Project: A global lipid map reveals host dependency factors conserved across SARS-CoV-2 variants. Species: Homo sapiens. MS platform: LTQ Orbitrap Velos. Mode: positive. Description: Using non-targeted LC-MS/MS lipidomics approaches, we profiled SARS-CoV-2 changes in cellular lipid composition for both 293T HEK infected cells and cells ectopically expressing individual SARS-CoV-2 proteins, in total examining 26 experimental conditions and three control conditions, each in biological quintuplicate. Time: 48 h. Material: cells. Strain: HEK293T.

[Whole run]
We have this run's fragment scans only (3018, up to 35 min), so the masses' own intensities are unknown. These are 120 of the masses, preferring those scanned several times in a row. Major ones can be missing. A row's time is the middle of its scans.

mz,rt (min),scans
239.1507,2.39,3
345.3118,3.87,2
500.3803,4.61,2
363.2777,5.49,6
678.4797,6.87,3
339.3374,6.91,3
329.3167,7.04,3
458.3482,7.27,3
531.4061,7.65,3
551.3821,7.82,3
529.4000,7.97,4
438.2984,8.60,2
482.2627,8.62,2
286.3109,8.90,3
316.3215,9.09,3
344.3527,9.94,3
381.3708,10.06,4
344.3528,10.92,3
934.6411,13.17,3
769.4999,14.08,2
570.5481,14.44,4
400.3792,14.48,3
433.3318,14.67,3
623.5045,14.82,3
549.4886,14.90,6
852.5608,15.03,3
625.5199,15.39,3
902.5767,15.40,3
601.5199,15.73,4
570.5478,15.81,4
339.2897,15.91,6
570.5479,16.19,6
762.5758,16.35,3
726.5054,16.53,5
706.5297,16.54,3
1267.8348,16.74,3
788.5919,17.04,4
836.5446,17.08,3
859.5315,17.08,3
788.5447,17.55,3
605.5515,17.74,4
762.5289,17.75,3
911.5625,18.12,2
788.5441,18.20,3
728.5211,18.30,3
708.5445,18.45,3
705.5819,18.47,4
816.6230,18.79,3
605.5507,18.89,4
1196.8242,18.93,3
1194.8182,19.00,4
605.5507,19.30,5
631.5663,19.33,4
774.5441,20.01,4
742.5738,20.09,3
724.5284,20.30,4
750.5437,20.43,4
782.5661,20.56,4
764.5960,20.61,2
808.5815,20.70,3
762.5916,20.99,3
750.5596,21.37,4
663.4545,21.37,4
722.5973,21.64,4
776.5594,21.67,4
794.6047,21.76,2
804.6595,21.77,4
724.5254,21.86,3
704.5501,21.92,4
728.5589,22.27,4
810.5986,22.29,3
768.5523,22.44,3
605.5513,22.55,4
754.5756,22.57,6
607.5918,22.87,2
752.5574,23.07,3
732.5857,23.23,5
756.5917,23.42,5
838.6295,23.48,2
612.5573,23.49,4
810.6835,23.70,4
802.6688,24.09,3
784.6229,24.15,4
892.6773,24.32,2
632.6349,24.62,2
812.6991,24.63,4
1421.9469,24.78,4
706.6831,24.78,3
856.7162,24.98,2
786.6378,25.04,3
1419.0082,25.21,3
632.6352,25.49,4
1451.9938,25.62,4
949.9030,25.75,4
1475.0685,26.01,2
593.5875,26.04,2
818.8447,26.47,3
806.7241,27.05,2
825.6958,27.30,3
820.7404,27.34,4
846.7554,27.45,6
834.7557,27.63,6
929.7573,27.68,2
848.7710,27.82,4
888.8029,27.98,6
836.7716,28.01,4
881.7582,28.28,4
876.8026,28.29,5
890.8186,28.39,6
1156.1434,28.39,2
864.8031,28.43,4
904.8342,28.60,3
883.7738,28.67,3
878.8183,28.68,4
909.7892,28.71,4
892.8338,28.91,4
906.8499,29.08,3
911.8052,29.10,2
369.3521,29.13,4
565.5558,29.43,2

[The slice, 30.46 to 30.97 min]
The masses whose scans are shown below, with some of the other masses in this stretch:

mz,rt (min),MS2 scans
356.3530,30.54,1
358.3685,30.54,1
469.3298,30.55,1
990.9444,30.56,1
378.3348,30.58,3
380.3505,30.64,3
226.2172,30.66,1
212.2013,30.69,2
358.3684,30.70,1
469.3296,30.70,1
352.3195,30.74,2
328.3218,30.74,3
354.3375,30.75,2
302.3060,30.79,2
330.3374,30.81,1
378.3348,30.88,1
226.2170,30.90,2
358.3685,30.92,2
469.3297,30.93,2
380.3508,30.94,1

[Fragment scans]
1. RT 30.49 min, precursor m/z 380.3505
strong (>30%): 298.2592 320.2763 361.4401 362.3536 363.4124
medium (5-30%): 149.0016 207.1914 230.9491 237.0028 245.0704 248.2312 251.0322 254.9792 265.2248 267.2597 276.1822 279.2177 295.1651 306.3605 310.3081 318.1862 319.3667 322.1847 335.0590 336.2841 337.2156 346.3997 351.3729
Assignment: Best ion formula, uncertain: C22H47NNaO2+. This ion alone may not settle the call. Much of the strong signal is not assigned to this ion.

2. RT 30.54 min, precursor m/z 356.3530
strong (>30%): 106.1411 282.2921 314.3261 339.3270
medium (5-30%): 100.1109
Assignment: The ion is C22H46NO2+.

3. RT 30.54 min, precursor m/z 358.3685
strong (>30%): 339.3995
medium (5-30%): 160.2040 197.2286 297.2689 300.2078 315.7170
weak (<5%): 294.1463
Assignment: Best ion formula, uncertain: C22H48NO2+.

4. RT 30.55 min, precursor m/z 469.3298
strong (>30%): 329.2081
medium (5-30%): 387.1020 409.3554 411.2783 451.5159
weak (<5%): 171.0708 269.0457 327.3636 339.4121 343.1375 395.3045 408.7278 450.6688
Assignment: Best ion formula, uncertain: C28H46NaO4+.
Peak formulas, by exact mass: 329.2081: C19H30NaO3+

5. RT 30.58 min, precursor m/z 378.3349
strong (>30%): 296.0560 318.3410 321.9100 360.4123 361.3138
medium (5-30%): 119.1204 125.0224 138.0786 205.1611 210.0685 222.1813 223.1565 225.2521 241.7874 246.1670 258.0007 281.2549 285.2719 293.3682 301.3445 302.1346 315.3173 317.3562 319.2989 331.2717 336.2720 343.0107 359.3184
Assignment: The ion is C22H45NNaO2+. This ion alone may not settle the call. Much of the strong signal is not assigned to this ion.

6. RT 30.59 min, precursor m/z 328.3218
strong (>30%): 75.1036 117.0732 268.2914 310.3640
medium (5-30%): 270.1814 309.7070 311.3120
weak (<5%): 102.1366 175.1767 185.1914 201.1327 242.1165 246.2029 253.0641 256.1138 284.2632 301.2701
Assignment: Best ion formula, uncertain: C20H42NO2+. Much of the strong signal is not assigned to this ion.

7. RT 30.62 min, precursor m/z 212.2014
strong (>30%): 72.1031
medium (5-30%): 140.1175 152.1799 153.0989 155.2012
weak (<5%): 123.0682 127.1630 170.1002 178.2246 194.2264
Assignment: Best ion formula, uncertain: C13H26NO+. A better scan would help confirm this. Much of the strong signal is not assigned to this ion.

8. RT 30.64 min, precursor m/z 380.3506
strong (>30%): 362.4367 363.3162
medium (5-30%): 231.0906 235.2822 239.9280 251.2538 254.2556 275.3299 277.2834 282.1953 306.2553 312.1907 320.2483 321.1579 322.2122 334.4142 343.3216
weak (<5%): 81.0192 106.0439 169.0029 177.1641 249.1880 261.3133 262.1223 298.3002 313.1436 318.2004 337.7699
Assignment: Best ion formula, uncertain: C22H47NNaO2+. This ion alone may not settle the call. Much of the strong signal is not assigned to this ion.

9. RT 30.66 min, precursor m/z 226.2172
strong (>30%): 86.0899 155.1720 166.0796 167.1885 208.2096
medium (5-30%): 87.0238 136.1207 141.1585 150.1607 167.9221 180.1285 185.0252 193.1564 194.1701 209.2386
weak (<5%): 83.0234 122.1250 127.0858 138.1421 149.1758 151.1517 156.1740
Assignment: Best ion formula, uncertain: C14H28NO+. A better scan would help confirm this. Much of the strong signal is not assigned to this ion.

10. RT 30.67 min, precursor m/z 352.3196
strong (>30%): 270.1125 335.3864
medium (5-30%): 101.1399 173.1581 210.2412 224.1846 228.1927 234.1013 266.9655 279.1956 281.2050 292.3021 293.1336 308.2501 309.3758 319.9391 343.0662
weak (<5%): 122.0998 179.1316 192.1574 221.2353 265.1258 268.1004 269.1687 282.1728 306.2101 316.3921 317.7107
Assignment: Best ion formula, uncertain: C20H43NNaO2+. This ion alone may not settle the call. Much of the strong signal is not assigned to this ion.

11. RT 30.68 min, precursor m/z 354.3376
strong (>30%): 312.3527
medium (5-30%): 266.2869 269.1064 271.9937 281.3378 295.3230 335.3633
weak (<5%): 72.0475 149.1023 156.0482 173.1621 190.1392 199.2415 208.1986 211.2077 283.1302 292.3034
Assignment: Best ion formula, uncertain: C22H44NO2+. A better scan would help confirm this. Much of the strong signal is not assigned to this ion.

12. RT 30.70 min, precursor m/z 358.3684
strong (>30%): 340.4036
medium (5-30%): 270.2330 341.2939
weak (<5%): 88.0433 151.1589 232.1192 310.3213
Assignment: Best ion formula, uncertain: C22H48NO2+.

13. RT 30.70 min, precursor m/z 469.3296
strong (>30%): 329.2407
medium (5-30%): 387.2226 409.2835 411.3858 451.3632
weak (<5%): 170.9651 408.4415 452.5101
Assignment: Best ion formula, uncertain: C28H46NaO4+. A better scan would help confirm this. Much of the strong signal is not assigned to this ion.

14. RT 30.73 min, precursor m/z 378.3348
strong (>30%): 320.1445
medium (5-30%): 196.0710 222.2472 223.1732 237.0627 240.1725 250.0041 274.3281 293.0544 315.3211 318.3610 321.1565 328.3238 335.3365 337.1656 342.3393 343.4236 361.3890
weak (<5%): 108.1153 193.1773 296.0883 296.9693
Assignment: Best ion formula, uncertain: C22H45NNaO2+. This ion alone may not settle the call. Much of the strong signal is not assigned to this ion.

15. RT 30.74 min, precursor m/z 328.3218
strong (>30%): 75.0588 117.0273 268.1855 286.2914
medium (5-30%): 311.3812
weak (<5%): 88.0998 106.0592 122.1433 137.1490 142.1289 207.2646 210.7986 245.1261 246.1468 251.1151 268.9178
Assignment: Best ion formula, uncertain: C20H42NO2+. A better scan would help confirm this. Much of the strong signal is not assigned to this ion.

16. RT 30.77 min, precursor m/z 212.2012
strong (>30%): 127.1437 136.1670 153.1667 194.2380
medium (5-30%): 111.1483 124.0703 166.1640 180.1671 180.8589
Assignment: Best ion formula, uncertain: C13H26NO+. Much of the strong signal is not assigned to this ion.

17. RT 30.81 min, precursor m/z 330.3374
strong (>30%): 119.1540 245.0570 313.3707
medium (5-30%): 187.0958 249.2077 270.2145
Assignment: Best ion formula, uncertain: C20H44NO2+. Much of the strong signal is not assigned to this ion.

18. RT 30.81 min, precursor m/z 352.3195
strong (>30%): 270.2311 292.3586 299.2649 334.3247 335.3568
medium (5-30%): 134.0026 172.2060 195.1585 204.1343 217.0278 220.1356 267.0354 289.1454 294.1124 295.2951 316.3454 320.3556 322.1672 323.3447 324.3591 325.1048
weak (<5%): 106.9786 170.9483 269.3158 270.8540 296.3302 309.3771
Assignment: Best ion formula, uncertain: C20H43NNaO2+. This ion alone may not settle the call. Much of the strong signal is not assigned to this ion.

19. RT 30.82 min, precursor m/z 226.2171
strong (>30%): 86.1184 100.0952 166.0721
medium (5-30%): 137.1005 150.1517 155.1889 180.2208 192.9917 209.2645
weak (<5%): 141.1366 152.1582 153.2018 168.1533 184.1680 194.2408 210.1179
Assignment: Best ion formula, uncertain: C14H28NO+. A better scan would help confirm this. Much of the strong signal is not assigned to this ion.

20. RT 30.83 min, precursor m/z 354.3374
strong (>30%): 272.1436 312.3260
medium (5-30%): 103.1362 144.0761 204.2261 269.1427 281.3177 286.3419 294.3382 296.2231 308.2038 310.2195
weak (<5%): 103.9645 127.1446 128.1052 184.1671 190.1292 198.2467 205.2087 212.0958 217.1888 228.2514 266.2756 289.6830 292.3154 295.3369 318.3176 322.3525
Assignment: Best ion formula, uncertain: C22H44NO2+.
Peak formulas, by exact mass: 312.3260: C20H42NO+ (loss of C2H2O)

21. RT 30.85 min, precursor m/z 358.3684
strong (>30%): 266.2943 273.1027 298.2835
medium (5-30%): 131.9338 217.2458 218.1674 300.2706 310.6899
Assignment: Best ion formula, uncertain: C22H48NO2+.

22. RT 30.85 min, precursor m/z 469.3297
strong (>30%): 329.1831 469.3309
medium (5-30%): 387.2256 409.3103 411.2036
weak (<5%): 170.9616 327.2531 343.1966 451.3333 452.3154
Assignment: Best ion formula, uncertain: C28H46NaO4+. A better scan would help confirm this. Much of the strong signal is not assigned to this ion.

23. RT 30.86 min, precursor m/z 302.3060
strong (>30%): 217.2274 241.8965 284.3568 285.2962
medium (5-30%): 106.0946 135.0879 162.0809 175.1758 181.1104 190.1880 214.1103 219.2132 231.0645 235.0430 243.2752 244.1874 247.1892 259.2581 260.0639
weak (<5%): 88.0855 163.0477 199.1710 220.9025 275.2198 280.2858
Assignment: Best ion formula, uncertain: C18H40NO2+. Much of the strong signal is not assigned to this ion.

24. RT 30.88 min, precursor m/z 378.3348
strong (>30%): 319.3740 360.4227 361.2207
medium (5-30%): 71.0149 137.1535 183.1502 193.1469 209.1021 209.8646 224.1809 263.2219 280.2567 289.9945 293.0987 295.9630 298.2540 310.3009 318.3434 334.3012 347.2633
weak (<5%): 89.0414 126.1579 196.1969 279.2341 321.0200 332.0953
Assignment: Best ion formula, uncertain: C22H45NNaO2+. This ion alone may not settle the call. Much of the strong signal is not assigned to this ion.

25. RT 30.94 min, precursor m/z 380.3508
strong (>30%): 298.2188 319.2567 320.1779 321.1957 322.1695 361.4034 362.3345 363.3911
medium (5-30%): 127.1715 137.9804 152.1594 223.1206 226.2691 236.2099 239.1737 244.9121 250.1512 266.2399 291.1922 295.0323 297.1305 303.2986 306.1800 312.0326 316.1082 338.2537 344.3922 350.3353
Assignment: Best ion formula, uncertain: C22H47NNaO2+. This ion alone may not settle the call. Much of the strong signal is not assigned to this ion.

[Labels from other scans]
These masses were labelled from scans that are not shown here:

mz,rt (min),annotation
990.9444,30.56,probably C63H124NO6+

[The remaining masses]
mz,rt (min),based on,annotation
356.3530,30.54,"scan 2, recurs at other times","probably C22H46NO2+ (perhaps background, or a peak's tail)"
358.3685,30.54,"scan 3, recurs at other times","tentatively C22H48NO2+ (perhaps background, or a peak's tail)"
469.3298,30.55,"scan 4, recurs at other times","tentatively C28H46NaO4+ (perhaps background, or a peak's tail)"
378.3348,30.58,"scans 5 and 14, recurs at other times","probably C22H45NNaO2+ (the spectrum may be mixed) (perhaps background, or a peak's tail)"
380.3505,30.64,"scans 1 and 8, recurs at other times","tentatively C22H47NNaO2+ (the spectrum may be mixed) (perhaps background, or a peak's tail)"
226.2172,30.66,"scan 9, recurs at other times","tentatively C14H28NO+ (the spectrum may be mixed) (perhaps background, or a peak's tail)"
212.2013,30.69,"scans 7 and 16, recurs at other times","tentatively C13H26NO+ (the spectrum may be mixed) (perhaps background, or a peak's tail)"
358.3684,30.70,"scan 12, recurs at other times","tentatively C22H48NO2+ (perhaps background, or a peak's tail)"
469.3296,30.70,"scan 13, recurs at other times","tentatively C28H46NaO4+ (the spectrum may be mixed) (perhaps background, or a peak's tail)"
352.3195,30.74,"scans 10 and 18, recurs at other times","tentatively C20H43NNaO2+ (the spectrum may be mixed) (perhaps background, or a peak's tail)"
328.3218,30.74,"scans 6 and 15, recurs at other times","tentatively C20H42NO2+ (the spectrum may be mixed) (perhaps background, or a peak's tail)"
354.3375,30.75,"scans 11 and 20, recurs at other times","tentatively C22H44NO2+ (the spectrum may be mixed) (perhaps background, or a peak's tail)"
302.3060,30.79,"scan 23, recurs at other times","tentatively C18H40NO2+ (the spectrum may be mixed) (perhaps background, or a peak's tail)"
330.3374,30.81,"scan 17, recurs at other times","tentatively C20H44NO2+ (the spectrum may be mixed) (perhaps background, or a peak's tail)"
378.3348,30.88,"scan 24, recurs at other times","tentatively C22H45NNaO2+ (the spectrum may be mixed) (perhaps background, or a peak's tail)"
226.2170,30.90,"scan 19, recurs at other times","tentatively C14H28NO+ (the spectrum may be mixed) (perhaps background, or a peak's tail)"
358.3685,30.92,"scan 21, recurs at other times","tentatively C22H48NO2+ (perhaps background, or a peak's tail)"
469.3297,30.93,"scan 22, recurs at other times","tentatively C28H46NaO4+ (the spectrum may be mixed) (perhaps background, or a peak's tail)"
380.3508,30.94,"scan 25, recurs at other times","tentatively C22H47NNaO2+ (the spectrum may be mixed) (perhaps background, or a peak's tail)"